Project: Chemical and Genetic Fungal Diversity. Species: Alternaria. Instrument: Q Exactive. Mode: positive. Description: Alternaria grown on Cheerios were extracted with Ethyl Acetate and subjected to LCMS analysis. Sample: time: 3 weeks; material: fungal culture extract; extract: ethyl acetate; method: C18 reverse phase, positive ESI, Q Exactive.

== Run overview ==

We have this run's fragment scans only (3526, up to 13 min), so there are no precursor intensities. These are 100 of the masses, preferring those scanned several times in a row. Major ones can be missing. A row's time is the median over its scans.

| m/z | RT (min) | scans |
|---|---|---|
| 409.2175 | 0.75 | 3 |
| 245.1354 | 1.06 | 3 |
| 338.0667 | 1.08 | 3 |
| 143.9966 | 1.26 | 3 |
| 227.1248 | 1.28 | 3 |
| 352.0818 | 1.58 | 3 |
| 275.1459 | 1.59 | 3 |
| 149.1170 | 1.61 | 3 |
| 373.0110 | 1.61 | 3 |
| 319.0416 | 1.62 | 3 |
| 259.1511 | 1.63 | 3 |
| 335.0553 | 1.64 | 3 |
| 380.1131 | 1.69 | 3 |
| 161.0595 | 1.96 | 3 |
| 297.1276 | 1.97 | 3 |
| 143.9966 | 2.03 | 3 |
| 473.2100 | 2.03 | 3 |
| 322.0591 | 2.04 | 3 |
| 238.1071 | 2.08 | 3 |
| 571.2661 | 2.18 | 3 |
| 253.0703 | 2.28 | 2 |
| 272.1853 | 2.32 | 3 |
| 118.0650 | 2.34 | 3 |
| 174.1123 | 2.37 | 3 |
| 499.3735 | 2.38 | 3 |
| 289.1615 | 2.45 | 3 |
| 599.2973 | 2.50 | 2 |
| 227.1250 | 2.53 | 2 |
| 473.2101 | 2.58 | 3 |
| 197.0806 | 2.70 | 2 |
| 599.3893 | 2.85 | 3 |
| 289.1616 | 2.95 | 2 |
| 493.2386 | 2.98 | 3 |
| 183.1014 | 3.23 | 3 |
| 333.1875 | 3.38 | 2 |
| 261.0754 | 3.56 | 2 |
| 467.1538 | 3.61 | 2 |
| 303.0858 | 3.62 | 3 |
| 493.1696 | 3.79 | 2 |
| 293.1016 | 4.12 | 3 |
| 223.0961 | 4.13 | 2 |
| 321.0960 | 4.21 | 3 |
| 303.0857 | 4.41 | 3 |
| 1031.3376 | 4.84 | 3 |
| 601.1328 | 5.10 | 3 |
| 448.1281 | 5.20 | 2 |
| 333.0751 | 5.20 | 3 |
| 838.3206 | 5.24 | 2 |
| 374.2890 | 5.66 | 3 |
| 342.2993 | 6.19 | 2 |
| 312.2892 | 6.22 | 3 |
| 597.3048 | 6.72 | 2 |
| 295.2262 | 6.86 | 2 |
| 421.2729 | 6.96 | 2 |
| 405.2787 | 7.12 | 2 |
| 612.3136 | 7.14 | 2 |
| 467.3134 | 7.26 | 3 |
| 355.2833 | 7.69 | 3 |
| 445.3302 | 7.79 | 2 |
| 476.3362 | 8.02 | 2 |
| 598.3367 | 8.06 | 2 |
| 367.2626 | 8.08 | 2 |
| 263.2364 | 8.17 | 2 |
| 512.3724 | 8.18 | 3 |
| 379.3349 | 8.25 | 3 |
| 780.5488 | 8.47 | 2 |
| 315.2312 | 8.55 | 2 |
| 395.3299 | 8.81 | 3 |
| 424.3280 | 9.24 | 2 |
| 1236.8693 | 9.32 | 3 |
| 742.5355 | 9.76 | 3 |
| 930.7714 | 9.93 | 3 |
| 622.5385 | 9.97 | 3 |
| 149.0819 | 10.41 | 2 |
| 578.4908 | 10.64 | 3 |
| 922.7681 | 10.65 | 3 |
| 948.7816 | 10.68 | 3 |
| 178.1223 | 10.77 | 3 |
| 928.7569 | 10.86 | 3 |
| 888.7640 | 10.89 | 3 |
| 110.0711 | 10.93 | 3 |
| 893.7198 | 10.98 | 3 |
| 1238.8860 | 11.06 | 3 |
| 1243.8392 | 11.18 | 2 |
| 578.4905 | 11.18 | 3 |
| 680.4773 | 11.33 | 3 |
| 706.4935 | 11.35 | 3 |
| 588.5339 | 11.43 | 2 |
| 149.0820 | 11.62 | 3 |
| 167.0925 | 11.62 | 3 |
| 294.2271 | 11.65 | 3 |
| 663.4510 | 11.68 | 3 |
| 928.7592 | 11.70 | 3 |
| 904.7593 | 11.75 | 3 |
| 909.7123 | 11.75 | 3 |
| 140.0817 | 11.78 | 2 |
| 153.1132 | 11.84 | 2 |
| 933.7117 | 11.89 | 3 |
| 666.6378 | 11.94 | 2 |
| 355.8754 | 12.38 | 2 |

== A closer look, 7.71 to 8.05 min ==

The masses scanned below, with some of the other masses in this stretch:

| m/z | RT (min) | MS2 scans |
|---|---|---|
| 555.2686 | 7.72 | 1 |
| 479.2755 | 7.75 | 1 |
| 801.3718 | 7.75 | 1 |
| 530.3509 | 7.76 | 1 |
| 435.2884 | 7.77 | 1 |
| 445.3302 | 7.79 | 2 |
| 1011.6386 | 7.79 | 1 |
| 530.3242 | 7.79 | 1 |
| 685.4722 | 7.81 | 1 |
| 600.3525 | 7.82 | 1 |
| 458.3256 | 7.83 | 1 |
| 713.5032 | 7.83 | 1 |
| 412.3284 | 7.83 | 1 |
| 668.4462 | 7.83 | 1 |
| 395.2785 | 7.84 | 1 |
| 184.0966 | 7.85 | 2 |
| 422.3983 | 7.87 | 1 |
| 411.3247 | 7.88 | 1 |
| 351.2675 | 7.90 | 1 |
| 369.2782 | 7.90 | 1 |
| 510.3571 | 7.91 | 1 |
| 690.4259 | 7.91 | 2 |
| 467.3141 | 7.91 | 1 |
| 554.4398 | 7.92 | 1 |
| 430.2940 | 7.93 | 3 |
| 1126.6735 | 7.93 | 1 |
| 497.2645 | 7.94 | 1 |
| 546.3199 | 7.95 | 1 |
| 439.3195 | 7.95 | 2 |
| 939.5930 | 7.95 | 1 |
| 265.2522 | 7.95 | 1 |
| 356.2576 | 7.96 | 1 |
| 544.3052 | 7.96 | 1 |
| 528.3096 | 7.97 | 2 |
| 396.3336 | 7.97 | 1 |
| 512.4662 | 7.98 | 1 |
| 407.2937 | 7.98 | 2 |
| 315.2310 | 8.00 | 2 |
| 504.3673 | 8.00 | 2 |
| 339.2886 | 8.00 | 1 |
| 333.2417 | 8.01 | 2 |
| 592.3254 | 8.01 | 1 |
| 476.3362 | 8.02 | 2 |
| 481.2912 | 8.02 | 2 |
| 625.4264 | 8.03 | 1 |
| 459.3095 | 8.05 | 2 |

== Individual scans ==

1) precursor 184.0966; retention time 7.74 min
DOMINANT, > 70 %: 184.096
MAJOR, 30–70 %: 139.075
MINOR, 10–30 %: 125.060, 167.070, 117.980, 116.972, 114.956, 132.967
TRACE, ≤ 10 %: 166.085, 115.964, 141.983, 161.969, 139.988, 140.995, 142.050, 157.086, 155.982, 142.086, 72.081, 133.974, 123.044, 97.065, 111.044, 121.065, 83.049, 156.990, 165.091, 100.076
The ion is C9H14NO3+. Confidence 0.99.
Peaks:
  72.081: C4H10N+ (loss of C5H4O3)
  83.049: C5H7O+ (loss of C4H7NO2)
  97.065: C6H9O+ (loss of C3H5NO2)
  100.076: C5H10NO+ (loss of C4H4O2)
  111.044: C6H7O2+ (loss of C3H7NO)
  121.065: C8H9O+ (loss of CH5NO2)
  123.044: C7H7O2+ (loss of C2H7NO)
  125.060: C7H9O2+ (loss of C2H5NO)
  139.075: C8H11O2+ (loss of CH3NO)
  142.050: C6H8NO3+ (loss of C3H6)
  142.086: C7H12NO2+ (loss of C2H2O)
  157.086: C8H13O3+ (loss of HCN)
  166.085: C9H12NO2+ (loss of H2O)
  167.070: C9H11O3+ (loss of NH3)
  184.096: C9H14NO3+ (precursor)

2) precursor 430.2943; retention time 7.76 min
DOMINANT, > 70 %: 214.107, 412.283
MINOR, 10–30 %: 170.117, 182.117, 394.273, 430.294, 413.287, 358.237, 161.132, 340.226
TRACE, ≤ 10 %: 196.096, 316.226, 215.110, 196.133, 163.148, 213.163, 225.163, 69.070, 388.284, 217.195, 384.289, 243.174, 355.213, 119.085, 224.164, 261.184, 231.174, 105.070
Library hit: CCC(C)c1c(O)c(C(=O)C2C3C(C)CC(C)CC3C=CC2C2(C)OC2C)c(O)n1C; C26H39NO4; [M+H]+.
Peaks:
  69.070: C5H9+
  105.070: C8H9+
  119.085: C9H11+
  161.132: C12H17+
  163.148: C12H19+
  170.117: C9H16NO2+ from *c1c(O)c(C(C)CC)n(C)c1O
  182.117: C10H16NO2+
  196.096: C10H14NO3+ from *C(=O)c1c(O)c(C(C)CC)n(C)c1O
  196.133: C11H18NO2+
  213.163: C16H21+
  214.107: C10H16NO4+
  217.195: C16H25+
  224.164: C13H22NO2+
  225.163: C17H21+
  231.174: C16H23O+ (loss of C10H17NO3)
  243.174: C17H23O+ (loss of C9H17NO3)
  261.184: C17H25O2+ from *C(=O)C1C2C(C)CC(C)CC2C=CC1C1(C)OC1C
  316.226: C20H30NO2+ (loss of C6H10O2)
  340.226: C22H30NO2+ (loss of C4H10O2)
  358.237: C22H32NO3+ from *C1C=CC2CC(C)CC(C)C2C1C(=O)c1c(O)c(C(C)CC)n(C)c1O
  384.289: C25H38NO2+ (loss of CH2O2)
  388.284: C24H38NO3+ (loss of C2H2O)
  394.273: C26H36NO2+ (loss of 2 H2O)
  412.283: C26H38NO3+ (loss of H2O)
  430.294: C26H40NO4+ (precursor)

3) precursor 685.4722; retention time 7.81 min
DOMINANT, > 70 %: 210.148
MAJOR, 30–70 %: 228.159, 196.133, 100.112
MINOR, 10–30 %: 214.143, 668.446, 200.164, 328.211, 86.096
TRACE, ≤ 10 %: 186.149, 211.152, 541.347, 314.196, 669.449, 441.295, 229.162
Likely formula C35H61N3O9 ([M+NH4]+, ion C35H65N4O9+). Confidence 1.00.
Peaks:
  86.096: C5H12N+
  100.112: C6H14N+
  186.149: C10H20NO2+
  196.133: C11H18NO2+
  200.164: C11H22NO2+
  210.148: C12H20NO2+
  214.143: C11H20NO3+
  228.159: C12H22NO3+
  314.196: C16H28NO5+
  328.211: C17H30NO5+
  441.295: C23H41N2O6+
  541.347: C28H49N2O8+ (loss of C7H16N2O)
  668.446: C35H62N3O9+ (loss of NH3)
Possible structures for C35H61N3O9 [M+NH4]+ (probability):
  Enniatin A1, CCC(C)C1C(=O)OC(C(C)C)C(=O)N(C)C(C(C)CC)C(=O)OC(C(C)C)C(=O)N(C)C(C(C)C)C(=O)OC(C(C)C)C(=O)N1C (0.10)
  CCC(C)C1C(=O)OC(C(C)C)C(=O)N(C)C(CC(C)C)C(=O)OC(C(C)C)C(=O)N(C)C(C(C)C)C(=O)OC(C(C)C)C(=O)N1C (0.03)
  something else (0.87)

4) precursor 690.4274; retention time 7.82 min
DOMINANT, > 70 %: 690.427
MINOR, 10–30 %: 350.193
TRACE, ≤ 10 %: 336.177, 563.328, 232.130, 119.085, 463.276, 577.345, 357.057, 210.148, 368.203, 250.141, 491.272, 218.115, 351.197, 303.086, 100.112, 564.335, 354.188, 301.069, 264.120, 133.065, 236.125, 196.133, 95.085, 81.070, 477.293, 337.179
Likely formula C35H61N3O9 ([M+Na]+, ion C35H61N3NaO9+). Confidence 0.89. Likely class: Peptidomimetics.
Peaks:
  81.070: C6H9+
  95.085: C7H11+
  100.112: C6H14N+
  119.085: C9H11+
  133.065: C9H9O+
  196.133: C11H18NO2+
  210.148: C12H20NO2+
  218.115: C11H17NNaO2+
  232.130: C12H19NNaO2+
  236.125: C11H19NNaO3+
  250.141: C12H21NNaO3+
  264.120: C12H19NNaO4+
  301.069: C16H13O6+
  303.086: C16H15O6+
  336.177: C16H27NNaO5+
  354.188: C16H29NNaO6+
  463.276: C23H40N2NaO6+
  477.293: C24H42N2NaO6+
  491.272: C24H40N2NaO7+ (loss of C11H21NO2)
  563.328: C28H48N2NaO8+ (loss of C7H13NO)
  690.427: C35H61N3NaO9+ (precursor)

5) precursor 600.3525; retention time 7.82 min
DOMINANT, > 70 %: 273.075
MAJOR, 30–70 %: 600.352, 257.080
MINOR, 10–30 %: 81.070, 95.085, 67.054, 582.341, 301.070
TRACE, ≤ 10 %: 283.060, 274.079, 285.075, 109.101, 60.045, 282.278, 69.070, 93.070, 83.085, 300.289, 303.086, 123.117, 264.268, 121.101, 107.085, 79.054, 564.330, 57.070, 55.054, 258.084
The ion is C34H50NO8+. Confidence 0.95.
Peaks:
  60.045: C2H6NO+
  67.054: C5H7+
  69.070: C5H9+
  81.070: C6H9+
  83.085: C6H11+
  93.070: C7H9+
  95.085: C7H11+
  109.101: C8H13+
  257.080: C15H13O4+
  273.075: C15H13O5+
  282.278: C18H36NO+
  283.060: C16H11O5+
  285.075: C16H13O5+
  300.289: C18H38NO2+
  301.070: C16H13O6+
  303.086: C16H15O6+
  582.341: C34H48NO7+ (loss of H2O)
  600.352: C34H50NO8+ (precursor)

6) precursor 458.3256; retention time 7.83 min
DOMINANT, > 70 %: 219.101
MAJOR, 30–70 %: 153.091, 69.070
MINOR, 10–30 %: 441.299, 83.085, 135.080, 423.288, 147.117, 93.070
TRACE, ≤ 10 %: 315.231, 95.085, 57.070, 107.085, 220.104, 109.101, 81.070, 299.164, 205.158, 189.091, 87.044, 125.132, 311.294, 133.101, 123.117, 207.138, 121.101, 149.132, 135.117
The ion is C28H44NO4+. Confidence 0.99.
Peaks:
  57.070: C4H9+
  69.070: C5H9+
  81.070: C6H9+
  83.085: C6H11+
  87.044: C4H7O2+
  93.070: C7H9+
  95.085: C7H11+
  107.085: C8H11+
  109.101: C8H13+
  121.101: C9H13+
  123.117: C9H15+
  125.132: C9H17+
  133.101: C10H13+
  135.080: C9H11O+
  135.117: C10H15+
  147.117: C11H15+
  149.132: C11H17+
  153.091: C9H13O2+
  189.091: C12H13O2+
  205.158: C14H21O+
  207.138: C13H19O2+
  219.101: C13H15O3+
  299.164: C19H23O3+ (loss of C9H21NO)
  311.294: C20H39O2+ (loss of C8H5NO2)
  315.231: C21H31O2+ (loss of C7H13NO2)
  423.288: C28H39O3+ (loss of H2O + NH3)
  441.299: C28H41O4+ (loss of NH3)

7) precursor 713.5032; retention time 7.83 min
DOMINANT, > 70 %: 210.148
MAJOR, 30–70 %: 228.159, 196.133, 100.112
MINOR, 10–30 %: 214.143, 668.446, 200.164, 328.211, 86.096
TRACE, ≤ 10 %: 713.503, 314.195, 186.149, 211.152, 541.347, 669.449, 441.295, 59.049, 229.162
Candidate ion formulas, none certain: C37H69N4O9+, score 0.17. Losses from the precursor: C2H7N to 668.446. Fragments with one fitting formula: 100.112 C6H14N+, 86.096 C5H12N+.

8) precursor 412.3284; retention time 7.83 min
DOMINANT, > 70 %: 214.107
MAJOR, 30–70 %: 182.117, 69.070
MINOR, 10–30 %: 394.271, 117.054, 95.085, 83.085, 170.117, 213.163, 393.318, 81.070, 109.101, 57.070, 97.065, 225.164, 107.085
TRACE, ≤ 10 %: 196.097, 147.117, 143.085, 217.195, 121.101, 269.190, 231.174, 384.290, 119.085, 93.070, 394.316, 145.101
Best ion formula, uncertain: C28H43O2+. What was isolated is the M+1 isotope of that ion.

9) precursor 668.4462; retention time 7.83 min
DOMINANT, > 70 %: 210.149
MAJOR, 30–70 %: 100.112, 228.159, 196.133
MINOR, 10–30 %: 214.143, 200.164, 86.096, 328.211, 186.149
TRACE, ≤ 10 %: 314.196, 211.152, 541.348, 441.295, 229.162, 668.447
Appears at about the same time as scan 3, and together they fit one molecule, C35H61N3O9, as [M+NH4]+ there and [M+H]+ here. That would make the ion C35H62N3O9+.
Peaks:
  86.096: C5H12N+
  100.112: C6H14N+
  186.149: C10H20NO2+
  196.133: C11H18NO2+
  200.164: C11H22NO2+
  210.149: C12H20NO2+
  214.143: C11H20NO3+
  228.159: C12H22NO3+
  314.196: C16H28NO5+
  328.211: C17H30NO5+
  441.295: C23H41N2O6+
  541.348: C28H49N2O8+ (loss of C7H13NO)
  668.447: C35H62N3O9+ (precursor)

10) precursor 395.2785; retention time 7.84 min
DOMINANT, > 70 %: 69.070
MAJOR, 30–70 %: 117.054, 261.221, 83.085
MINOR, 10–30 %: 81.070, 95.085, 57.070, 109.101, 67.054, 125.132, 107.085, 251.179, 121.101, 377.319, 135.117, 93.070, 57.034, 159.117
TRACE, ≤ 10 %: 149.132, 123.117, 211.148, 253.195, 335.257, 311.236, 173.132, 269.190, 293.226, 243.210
The ion is C23H39O5+. Confidence 0.98. Likely class: Glycerolipids.
Peaks:
  57.034: C3H5O+
  57.070: C4H9+
  67.054: C5H7+
  69.070: C5H9+
  81.070: C6H9+
  83.085: C6H11+
  93.070: C7H9+
  95.085: C7H11+
  107.085: C8H11+
  109.101: C8H13+
  117.054: C5H9O3+
  121.101: C9H13+
  123.117: C9H15+
  125.132: C9H17+
  135.117: C10H15+
  149.132: C11H17+
  159.117: C12H15+
  173.132: C13H17+
  211.148: C16H19+
  243.210: C18H27+ (loss of C5H12O5)
  261.221: C18H29O+ (loss of C5H10O4)
  293.226: C22H29+
  311.236: C22H31O+
  335.257: C21H35O3+ (loss of C2H4O2)

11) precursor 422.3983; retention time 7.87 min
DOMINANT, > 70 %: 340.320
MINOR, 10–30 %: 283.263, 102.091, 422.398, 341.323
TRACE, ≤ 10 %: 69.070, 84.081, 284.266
The ion is C27H52NO2+. Confidence 0.96.
Peaks:
  69.070: C5H9+
  84.081: C5H10N+
  102.091: C5H12NO+
  283.263: C18H35O2+ (loss of C9H17N)
  340.320: C21H42NO2+ (loss of C6H10)
  422.398: C27H52NO2+ (precursor)

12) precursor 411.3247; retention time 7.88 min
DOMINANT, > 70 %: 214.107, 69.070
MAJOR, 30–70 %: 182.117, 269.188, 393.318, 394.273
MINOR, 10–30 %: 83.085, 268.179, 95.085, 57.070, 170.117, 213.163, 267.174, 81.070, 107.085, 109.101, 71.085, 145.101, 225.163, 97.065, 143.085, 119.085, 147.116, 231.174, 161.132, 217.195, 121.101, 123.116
The ion is C28H43O2+. A better scan would help confirm this. Confidence 0.92.
Peaks:
  57.070: C4H9+
  69.070: C5H9+
  71.085: C5H11+
  81.070: C6H9+
  83.085: C6H11+
  95.085: C7H11+
  97.065: C6H9O+
  107.085: C8H11+
  109.101: C8H13+
  119.085: C9H11+
  121.101: C9H13+
  123.116: C9H15+
  143.085: C11H11+
  145.101: C11H13+
  147.116: C11H15+
  161.132: C12H17+
  213.163: C16H21+ (loss of C12H22O2)
  217.195: C16H25+ (loss of C12H18O2)
  225.163: C17H21+ (loss of C11H22O2)
  231.174: C16H23O+ (loss of C12H20O)
  267.174: C19H23O+ (loss of C9H20O)

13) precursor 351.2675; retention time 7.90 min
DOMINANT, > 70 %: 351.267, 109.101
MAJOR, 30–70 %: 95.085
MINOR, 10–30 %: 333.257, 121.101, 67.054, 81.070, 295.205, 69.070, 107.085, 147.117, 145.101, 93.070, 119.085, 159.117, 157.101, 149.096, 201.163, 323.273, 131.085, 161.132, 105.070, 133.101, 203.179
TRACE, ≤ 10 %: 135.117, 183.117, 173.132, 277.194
The ion is C25H35O+. Confidence 1.00.
Peaks:
  67.054: C5H7+
  69.070: C5H9+
  81.070: C6H9+
  93.070: C7H9+
  95.085: C7H11+
  105.070: C8H9+
  107.085: C8H11+
  109.101: C8H13+
  119.085: C9H11+
  121.101: C9H13+
  131.085: C10H11+
  133.101: C10H13+
  135.117: C10H15+
  145.101: C11H13+
  147.117: C11H15+
  149.096: C10H13O+
  157.101: C12H13+ (loss of C13H22O)
  159.117: C12H15+ (loss of C13H20O)
  161.132: C12H17+ (loss of C13H18O)
  173.132: C13H17+ (loss of C12H18O)
  183.117: C14H15+ (loss of C11H20O)
  201.163: C15H21+ (loss of C10H14O)
  203.179: C15H23+ (loss of C10H12O)
  277.194: C21H25+ (loss of C4H10O)
  295.205: C21H27O+ (loss of C4H8)
  323.273: C24H35+ (loss of CO)
  333.257: C25H33+ (loss of H2O)
  351.267: C25H35O+ (precursor)

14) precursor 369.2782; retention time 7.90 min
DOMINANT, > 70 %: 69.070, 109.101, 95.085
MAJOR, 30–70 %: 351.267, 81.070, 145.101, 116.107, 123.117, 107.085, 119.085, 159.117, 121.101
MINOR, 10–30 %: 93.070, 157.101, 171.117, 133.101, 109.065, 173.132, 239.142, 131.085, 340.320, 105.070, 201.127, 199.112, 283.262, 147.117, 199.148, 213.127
Losses from the precursor: H2O to 351.267. Fragments with one fitting formula: 173.132 C13H17+, 171.117 C13H15+, 159.117 C12H15+, 157.101 C12H13+, 147.117 C11H15+, 145.101 C11H13+, 133.101 C10H13+, 131.085 C10H11+, 123.117 C9H15+, 121.101 C9H13+, 119.085 C9H11+, 116.107 C6H14NO+, 109.101 C8H13+, 109.065 C7H9O+, 107.085 C8H11+, 105.070 C8H9+, 95.085 C7H11+, 93.070 C7H9+, 81.070 C6H9+, 69.070 C5H9+.

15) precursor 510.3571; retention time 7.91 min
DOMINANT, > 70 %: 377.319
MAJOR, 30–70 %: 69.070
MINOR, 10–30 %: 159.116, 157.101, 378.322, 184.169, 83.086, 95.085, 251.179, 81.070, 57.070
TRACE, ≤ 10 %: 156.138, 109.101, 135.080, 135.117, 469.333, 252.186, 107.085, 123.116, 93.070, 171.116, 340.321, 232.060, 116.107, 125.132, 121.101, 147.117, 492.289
Likely formula C32H47NO4 ([M+H]+, ion C32H48NO4+). Confidence 0.80.
Peaks:
  57.070: C4H9+
  69.070: C5H9+
  81.070: C6H9+
  83.086: C6H11+
  93.070: C7H9+
  95.085: C7H11+
  107.085: C8H11+
  109.101: C8H13+
  116.107: C6H14NO+
  121.101: C9H13+
  123.116: C9H15+
  125.132: C9H17+
  135.080: C9H11O+
  135.117: C10H15+
  147.117: C11H15+
  156.138: C9H18NO+
  157.101: C12H13+
  159.116: C12H15+
  171.116: C13H15+
  184.169: C11H22NO+
  232.060: C12H10NO4+
  251.179: C19H23+
  340.321: C21H42NO2+ (loss of C11H6O2)
  377.319: C28H41+ (loss of C4H7NO4)

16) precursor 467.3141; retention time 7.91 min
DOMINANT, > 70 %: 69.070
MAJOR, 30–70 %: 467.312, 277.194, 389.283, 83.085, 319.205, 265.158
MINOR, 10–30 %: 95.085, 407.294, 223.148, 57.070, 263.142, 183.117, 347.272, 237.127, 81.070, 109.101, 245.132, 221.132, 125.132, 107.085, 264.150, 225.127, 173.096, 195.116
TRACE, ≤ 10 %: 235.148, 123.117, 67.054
Best ion formula, uncertain: C28H44NaO4+. Another ion of the same compound would help confirm this. Confidence 0.73.
Peaks:
  57.070: C4H9+
  67.054: C5H7+
  69.070: C5H9+
  81.070: C6H9+
  83.085: C6H11+
  95.085: C7H11+
  107.085: C8H11+
  109.101: C8H13+
  123.117: C9H15+
  125.132: C9H17+
  173.096: C12H13O+
  183.117: C14H15+
  195.116: C15H15+
  221.132: C17H17+
  223.148: C17H19+
  225.127: C16H17O+
  235.148: C18H19+
  237.127: C17H17O+
  245.132: C19H17+
  347.272: C26H35+
  389.283: C28H37O+
  407.294: C28H39O2+
  467.312: C28H44NaO4+ (precursor)

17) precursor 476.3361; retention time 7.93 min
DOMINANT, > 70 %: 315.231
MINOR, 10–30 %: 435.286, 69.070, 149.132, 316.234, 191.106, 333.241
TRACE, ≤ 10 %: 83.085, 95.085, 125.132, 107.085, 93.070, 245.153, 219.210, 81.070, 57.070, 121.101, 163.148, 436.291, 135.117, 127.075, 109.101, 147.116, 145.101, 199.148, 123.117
[M+NH4]+ of C28H42O5; a weak lead is Chaxine B, CC(C)C(C)C=CC(C)C1CCC2C(=CC(=O)OC3(C)CCC(O)CC3=O)C(=O)CCC21C or something close to it. Confidence 0.51. Likely class: Prenol lipids.
Peaks:
  57.070: C4H9+
  69.070: C5H9+
  81.070: C6H9+
  83.085: C6H11+
  93.070: C7H9+
  95.085: C7H11+
  107.085: C8H11+
  109.101: C8H13+
  121.101: C9H13+
  125.132: C9H17+
  127.075: C7H11O2+
  135.117: C10H15+
  147.116: C11H15+
  149.132: C11H17+
  163.148: C12H19+
  191.106: C12H15O2+
  219.210: C16H27+
  245.153: C16H21O2+
  315.231: C21H31O2+ (loss of C7H15NO3)
  333.241: C21H33O3+ (loss of C7H13NO2)
Possible structures for C28H42O5 [M+NH4]+ (probability):
  Chaxine B, CC(C)C(C)C=CC(C)C1CCC2C(=CC(=O)OC3(C)CCC(O)CC3=O)C(=O)CCC21C (0.41)
  CC(C)C(C)C=CC(C)C1CCC2C(=CC(=O)OC3CCC(C)(O)C(=O)C3)C(=O)CCC21C (0.06)
  something else (0.53)

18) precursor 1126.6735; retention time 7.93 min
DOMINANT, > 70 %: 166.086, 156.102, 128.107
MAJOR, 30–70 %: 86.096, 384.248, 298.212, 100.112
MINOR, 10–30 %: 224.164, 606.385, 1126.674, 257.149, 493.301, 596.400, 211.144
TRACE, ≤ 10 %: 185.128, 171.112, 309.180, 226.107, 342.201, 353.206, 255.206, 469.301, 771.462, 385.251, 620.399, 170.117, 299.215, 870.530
[M+H]+ of C57H91N9O14; a weak lead is SDZ 90-215, CCC(C)C1C(=O)N(C)C(C(C)CC)C(=O)NCC(=O)N(C)C(C(C)C)C(=O)NC(Cc2ccc(OC)cc2)C(=O)OC(C)C(=O)N2CCCCC2C(=O)N(C)C(C(C)C)C(=O)NC(C(C)C)C(=O)N(C)C(CC(=O)O)C(=O)N1C or something close to it. Confidence 0.52. Likely class: Peptidomimetics.
Peaks:
  86.096: C5H12N+
  100.112: C6H14N+
  128.107: C7H14NO+
  156.102: C8H14NO2+
  166.086: C9H12NO2+
  171.112: C8H15N2O2+
  185.128: C9H17N2O2+
  211.144: C11H19N2O2+
  224.164: C13H22NO2+
  226.107: C11H16NO4+
  255.206: C14H27N2O2+
  257.149: C12H21N2O4+
  298.212: C15H28N3O3+
  309.180: C16H25N2O4+
  342.201: C16H28N3O5+
  353.206: C18H29N2O5+
  384.248: C19H34N3O5+
  1126.674: C57H92N9O14+ (precursor)
Possible structures for C57H91N9O14 [M+H]+ (probability):
  SDZ 90-215, CCC(C)C1C(=O)N(C)C(C(C)CC)C(=O)NCC(=O)N(C)C(C(C)C)C(=O)NC(Cc2ccc(OC)cc2)C(=O)OC(C)C(=O)N2CCCCC2C(=O)N(C)C(C(C)C)C(=O)NC(C(C)C)C(=O)N(C)C(CC(=O)O)C(=O)N1C (0.39)
  something else (0.61)

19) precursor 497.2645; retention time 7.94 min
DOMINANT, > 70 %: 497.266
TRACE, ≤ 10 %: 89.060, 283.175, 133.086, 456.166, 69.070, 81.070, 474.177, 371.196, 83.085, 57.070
Comes out with scan 17, and together they fit one molecule, C28H42O5, as [M+NH4]+ there and [M+K]+ here. Going by this scan only: Candidate ion formulas, none certain: C26H42O7P+, score 0.25. Fragments with one fitting formula: 133.086 C6H13O3+, 89.060 C4H9O2+, 83.085 C6H11+, 81.070 C6H9+, 69.070 C5H9+, 57.070 C4H9+.

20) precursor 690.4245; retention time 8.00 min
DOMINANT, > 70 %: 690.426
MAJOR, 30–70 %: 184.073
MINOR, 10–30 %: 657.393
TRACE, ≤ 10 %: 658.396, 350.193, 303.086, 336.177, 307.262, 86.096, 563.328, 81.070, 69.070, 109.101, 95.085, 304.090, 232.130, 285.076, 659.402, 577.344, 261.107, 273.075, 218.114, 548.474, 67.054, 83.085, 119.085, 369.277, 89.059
Fragments with one fitting formula: 109.101 C8H13+, 95.085 C7H11+, 86.096 C5H12N+, 81.070 C6H9+, 69.070 C5H9+.

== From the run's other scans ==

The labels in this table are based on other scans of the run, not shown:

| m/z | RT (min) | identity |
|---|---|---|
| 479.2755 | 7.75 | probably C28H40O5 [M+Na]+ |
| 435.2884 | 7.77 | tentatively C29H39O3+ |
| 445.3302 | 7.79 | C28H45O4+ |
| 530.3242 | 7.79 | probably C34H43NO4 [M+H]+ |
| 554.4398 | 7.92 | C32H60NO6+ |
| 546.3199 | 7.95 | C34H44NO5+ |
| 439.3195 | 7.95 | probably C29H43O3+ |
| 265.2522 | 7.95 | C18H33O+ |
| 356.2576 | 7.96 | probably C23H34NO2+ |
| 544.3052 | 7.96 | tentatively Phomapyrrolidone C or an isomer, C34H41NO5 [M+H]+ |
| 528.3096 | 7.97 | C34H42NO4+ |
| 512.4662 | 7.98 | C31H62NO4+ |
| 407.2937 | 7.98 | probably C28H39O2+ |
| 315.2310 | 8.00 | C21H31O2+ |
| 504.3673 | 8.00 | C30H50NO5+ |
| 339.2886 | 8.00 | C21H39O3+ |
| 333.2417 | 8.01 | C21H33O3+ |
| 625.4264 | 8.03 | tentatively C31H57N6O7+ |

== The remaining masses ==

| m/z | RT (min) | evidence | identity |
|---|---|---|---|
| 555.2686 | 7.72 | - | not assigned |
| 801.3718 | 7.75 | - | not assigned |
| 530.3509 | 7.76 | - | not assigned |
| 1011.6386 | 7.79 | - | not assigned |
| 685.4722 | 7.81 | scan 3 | probably C35H61N3O9 [M+NH4]+ |
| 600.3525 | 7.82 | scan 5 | C34H50NO8+ |
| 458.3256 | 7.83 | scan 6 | C28H44NO4+ |
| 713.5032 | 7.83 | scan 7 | not assigned |
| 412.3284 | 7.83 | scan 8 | perhaps an isotope peak of C28H43O2+ |
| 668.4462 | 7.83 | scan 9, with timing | probably [M+H]+ of the molecule that gives 685.4722 (C35H61N3O9) |
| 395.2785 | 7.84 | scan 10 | C23H39O5+ |
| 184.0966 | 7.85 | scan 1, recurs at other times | C9H14NO3+ (perhaps background, or a peak's tail) |
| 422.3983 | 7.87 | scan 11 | C27H52NO2+ |
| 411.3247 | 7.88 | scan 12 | probably C28H43O2+ |
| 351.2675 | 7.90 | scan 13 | C25H35O+ |
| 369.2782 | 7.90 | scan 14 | not assigned |
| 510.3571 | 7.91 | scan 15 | probably C32H47NO4 [M+H]+ |
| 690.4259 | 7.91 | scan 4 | probably C35H61N3O9 [M+Na]+ |
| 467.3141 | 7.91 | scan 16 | tentatively C28H44NaO4+ |
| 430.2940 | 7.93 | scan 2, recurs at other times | putatively CCC(C)c1c(O)c(C(=O)C2C3C(C)CC(C)CC3C=CC2C2(C)OC2C)c(O)n1C, C26H39NO4 [M+H]+ (perhaps background, or a peak's tail) |
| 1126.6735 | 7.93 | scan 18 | tentatively SDZ 90-215 or an isomer, C57H91N9O14 [M+H]+ |
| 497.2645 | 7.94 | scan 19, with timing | probably [M+K]+ of the molecule that gives 476.3362 (tentatively Chaxine B or an isomer) |
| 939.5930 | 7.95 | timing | probably [2M+Na]+ of the molecule that gives 476.3362 (tentatively Chaxine B or an isomer) |
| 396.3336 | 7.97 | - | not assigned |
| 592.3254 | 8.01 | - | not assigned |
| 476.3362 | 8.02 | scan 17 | tentatively Chaxine B or an isomer, C28H42O5 [M+NH4]+ |
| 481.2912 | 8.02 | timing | probably [M+Na]+ of the molecule that gives 476.3362 (tentatively Chaxine B or an isomer) |
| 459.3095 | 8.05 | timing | probably [M+H]+ of the molecule that gives 476.3362 (tentatively Chaxine B or an isomer) |

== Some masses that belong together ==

- At 7.81 min, 2 masses probably come from one molecule, C35H61N3O9: 685.4722 [M+NH4]+ and 668.4462 [M+H]+.
- At 8.02 min, 5 masses probably come from one molecule, tentatively Chaxine B or an isomer (C28H42O5): 476.3362 [M+NH4]+, 459.3095 [M+H]+, 481.2912 [M+Na]+, 497.2645 [M+K]+ and 939.5930 [2M+Na]+.